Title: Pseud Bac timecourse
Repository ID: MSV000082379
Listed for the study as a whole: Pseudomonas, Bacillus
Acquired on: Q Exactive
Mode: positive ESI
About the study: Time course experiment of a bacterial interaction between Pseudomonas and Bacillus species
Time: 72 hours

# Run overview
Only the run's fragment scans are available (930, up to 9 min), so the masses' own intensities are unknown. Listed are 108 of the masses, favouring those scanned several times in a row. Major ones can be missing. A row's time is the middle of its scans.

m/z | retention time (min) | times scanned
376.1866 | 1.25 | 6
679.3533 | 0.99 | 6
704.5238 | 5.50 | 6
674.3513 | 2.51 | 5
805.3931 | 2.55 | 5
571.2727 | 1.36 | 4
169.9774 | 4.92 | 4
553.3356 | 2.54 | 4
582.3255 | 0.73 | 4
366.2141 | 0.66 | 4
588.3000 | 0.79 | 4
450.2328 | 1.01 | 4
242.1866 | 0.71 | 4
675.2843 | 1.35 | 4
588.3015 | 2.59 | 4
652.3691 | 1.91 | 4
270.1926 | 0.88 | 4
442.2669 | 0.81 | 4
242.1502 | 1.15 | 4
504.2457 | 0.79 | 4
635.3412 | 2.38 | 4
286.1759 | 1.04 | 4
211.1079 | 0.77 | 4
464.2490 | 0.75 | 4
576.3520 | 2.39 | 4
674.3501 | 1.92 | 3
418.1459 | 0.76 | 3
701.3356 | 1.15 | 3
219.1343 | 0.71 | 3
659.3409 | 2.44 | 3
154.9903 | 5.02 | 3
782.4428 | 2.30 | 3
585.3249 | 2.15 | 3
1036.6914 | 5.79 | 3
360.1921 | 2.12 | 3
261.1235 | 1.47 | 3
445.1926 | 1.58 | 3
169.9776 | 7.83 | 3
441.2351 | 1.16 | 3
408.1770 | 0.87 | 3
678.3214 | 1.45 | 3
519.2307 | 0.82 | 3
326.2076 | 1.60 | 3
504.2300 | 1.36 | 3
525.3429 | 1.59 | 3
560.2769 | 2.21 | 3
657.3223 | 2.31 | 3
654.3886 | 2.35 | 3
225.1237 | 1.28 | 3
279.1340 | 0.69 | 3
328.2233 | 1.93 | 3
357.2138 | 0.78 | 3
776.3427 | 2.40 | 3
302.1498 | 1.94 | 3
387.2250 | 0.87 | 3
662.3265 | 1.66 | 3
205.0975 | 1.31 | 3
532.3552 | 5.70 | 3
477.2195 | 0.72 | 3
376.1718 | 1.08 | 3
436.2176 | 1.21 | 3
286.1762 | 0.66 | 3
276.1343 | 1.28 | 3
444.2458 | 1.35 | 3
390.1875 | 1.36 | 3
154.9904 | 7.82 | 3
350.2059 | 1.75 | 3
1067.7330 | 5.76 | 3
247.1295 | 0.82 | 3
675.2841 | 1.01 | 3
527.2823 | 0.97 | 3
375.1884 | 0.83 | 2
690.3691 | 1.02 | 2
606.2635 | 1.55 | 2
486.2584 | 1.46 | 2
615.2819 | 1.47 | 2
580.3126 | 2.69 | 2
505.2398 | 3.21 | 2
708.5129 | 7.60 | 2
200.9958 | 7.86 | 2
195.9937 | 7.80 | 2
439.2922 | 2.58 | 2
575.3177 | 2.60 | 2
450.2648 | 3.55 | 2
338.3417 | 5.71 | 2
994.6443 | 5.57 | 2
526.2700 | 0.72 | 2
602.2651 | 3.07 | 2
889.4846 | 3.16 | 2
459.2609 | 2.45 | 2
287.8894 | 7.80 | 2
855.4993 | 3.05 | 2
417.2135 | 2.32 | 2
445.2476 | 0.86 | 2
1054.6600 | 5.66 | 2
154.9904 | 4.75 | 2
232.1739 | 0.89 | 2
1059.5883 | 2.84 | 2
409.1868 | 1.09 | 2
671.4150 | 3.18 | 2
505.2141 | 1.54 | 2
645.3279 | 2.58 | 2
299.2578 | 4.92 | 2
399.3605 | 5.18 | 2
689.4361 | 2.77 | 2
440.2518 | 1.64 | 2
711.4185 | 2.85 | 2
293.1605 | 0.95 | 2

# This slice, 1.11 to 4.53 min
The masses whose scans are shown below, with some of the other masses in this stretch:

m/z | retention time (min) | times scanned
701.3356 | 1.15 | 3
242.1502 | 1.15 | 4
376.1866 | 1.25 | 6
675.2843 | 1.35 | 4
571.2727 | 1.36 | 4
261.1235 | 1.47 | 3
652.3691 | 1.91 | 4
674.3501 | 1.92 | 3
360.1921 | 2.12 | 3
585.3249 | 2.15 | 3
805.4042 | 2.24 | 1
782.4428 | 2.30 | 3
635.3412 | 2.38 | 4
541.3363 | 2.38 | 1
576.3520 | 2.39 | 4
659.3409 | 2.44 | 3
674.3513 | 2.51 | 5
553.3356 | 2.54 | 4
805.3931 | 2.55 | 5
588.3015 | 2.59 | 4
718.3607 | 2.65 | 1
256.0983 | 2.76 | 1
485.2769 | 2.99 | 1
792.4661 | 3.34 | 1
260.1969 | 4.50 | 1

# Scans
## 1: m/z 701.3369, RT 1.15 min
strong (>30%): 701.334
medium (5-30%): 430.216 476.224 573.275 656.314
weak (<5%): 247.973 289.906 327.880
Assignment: Ion C29H46N10NaO9+, likely [M+Na]+ of C29H46N10O9; structure open. Class: Polypeptides. This scan alone may not settle the call.
Possible structures for C29H46N10O9 [M+Na]+ (probability): 0.45 CC(C)CC(NC(=O)CNC(=O)C(CCC(N)=O)NC(=O)C(N)Cc1cnc[nH]1)C(=O)N1CCCC1C(=O)NC(CCC(N)=O)C(=O)O | 0.06 CCC(C)C(NC(=O)CNC(=O)C(CCC(N)=O)NC(=O)C(N)Cc1cnc[nH]1)C(=O)N1CCCC1C(=O)NC(CCC(N)=O)C(=O)O (in silico) | 0.49 something else
Peak formulas, by exact mass: 656.314 C28H43N9NaO8+ (CH3NO lost) | 701.334 C29H46N10NaO9+ (precursor)

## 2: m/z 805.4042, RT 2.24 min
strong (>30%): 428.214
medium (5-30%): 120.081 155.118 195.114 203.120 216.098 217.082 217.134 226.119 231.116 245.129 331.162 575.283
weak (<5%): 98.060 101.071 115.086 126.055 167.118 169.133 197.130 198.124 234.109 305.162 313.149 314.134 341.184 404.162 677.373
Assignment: Low-mass fragments fit 155.118 C8H15N2O+, 120.081 C8H10N+.

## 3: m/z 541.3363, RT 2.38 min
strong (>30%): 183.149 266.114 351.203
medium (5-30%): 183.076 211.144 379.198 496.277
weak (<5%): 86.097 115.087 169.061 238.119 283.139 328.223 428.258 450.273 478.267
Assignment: Candidate ion formulas, none certain: C28H46N4NaO5+, score 0.08.

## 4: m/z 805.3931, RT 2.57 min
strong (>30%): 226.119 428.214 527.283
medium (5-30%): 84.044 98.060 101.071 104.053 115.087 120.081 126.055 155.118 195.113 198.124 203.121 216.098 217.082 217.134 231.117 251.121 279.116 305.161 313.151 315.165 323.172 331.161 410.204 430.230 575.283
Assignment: Ion C37H57N8O10S+, likely [M+H]+ of C37H56N8O10S; structure open.
Peak formulas, by exact mass: 84.044 C4H6NO+ | 98.060 C5H8NO+ | 101.071 C4H9N2O+ | 104.053 C4H10NS+ | 115.087 C5H11N2O+ | 120.081 C8H10N+ | 126.055 C6H8NO2+ | 155.118 C8H15N2O+ | 198.124 C9H16N3O2+ | 203.121 C9H19N2OS+ | 216.098 C8H14N3O4+ | 217.082 C8H13N2O5+ | 217.134 C13H17N2O+ | 226.119 C10H16N3O3+

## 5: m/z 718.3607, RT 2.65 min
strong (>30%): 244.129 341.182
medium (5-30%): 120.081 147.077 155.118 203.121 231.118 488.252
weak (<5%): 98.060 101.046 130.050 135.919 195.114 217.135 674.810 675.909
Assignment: Ion C34H52N7O8S+, likely [M+H]+ of C34H51N7O8S; structure open. Class: Polypeptides.
Possible structures for C34H51N7O8S [M+H]+ (probability): 0.06 CCC(C)C(NC(=O)C(N)CSC)C(=O)NC(Cc1ccccc1)C(=O)N1CCCC1C(=O)N1CCCC1C(=O)NC(CCC(N)=O)C(=O)O (in silico) | 0.05 CSCCC(NC(=O)C(N)C(C)C)C(=O)NC(Cc1ccccc1)C(=O)N1CCCC1C(=O)N1CCCC1C(=O)NC(CCC(N)=O)C(=O)O | 0.89 something else
Peak formulas, by exact mass: 120.081 C8H10N+ | 147.077 C5H11N2O3+ | 155.118 C8H15N2O+ | 203.121 C9H19N2OS+ | 231.118 C18H15+ | 244.129 C10H18N3O4+ | 341.182 C15H25N4O5+

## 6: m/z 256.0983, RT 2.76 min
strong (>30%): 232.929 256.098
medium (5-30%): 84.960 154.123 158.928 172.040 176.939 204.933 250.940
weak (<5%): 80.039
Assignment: Ion formula C10H19NNaO3S+; adduct and structure open. This ion alone may not settle the call.

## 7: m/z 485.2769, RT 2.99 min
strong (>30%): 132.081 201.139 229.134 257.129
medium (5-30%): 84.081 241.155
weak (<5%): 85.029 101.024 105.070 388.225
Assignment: Ion C26H37N4O5+, likely [M+H]+ of C26H36N4O5; structure open. Class: Carboxylic acids and derivatives.
Peak formulas, by exact mass: 84.081 C5H10N+ | 132.081 C9H10N+ | 201.139 C13H17N2+ | 229.134 C14H17N2O+ | 241.155 C12H21N2O3+ | 257.129 C15H17N2O2+

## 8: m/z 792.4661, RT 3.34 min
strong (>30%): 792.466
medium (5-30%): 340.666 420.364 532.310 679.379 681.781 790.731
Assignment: Ion C40H63N7NaO8+, likely [M+Na]+ of C40H63N7O8; structure open. This ion alone may not settle the call.

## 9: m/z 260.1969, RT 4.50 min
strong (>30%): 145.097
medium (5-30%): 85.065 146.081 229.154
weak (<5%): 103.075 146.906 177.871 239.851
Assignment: Losses from the precursor: CH5N to 229.154. Candidate ion formulas, none certain: C12H26N3O3+, score 0.83. Top candidate: [M+H]+ of C12H25N3O3. Under C12H26N3O3+: fragments: 229.154 C11H21N2O3+, 146.081 C6H12NO3+, 145.097 C6H13N2O2+, 85.065 C5H9O+.

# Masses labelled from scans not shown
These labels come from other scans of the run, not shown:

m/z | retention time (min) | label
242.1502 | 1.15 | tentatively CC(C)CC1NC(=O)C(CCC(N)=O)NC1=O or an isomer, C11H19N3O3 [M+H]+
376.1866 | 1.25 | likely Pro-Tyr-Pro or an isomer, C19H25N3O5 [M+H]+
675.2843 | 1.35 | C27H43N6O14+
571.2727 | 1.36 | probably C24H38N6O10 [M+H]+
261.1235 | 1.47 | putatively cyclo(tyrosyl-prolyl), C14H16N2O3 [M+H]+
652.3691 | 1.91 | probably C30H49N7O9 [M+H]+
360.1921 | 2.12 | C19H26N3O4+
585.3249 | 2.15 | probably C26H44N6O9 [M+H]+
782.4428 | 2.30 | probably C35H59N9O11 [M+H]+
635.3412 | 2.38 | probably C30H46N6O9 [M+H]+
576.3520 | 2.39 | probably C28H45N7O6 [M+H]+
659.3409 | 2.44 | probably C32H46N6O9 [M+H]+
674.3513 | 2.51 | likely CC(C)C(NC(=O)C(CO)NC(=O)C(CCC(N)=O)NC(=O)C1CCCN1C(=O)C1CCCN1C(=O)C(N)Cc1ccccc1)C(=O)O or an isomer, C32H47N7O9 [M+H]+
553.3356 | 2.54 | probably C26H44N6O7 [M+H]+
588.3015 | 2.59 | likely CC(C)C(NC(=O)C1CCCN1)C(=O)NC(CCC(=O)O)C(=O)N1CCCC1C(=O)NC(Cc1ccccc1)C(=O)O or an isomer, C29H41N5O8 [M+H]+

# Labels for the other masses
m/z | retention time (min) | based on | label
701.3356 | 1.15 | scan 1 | probably C29H46N10O9 [M+Na]+
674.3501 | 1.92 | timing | probably [M+Na]+ of the molecule that gives 652.3691 (C30H49N7O9)
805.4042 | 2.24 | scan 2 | unknown
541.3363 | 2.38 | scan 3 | unknown
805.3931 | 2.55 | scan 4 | probably C37H56N8O10S [M+H]+
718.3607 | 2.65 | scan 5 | probably C34H51N7O8S [M+H]+
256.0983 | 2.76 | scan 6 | probably C10H19NNaO3S+
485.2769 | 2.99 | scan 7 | probably C26H36N4O5 [M+H]+
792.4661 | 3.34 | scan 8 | probably C40H63N7O8 [M+Na]+
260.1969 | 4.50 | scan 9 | unknown

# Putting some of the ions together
- At 1.91 min, 2 masses probably come from one molecule, C30H49N7O9: 652.3691 [M+H]+ and 674.3501 [M+Na]+.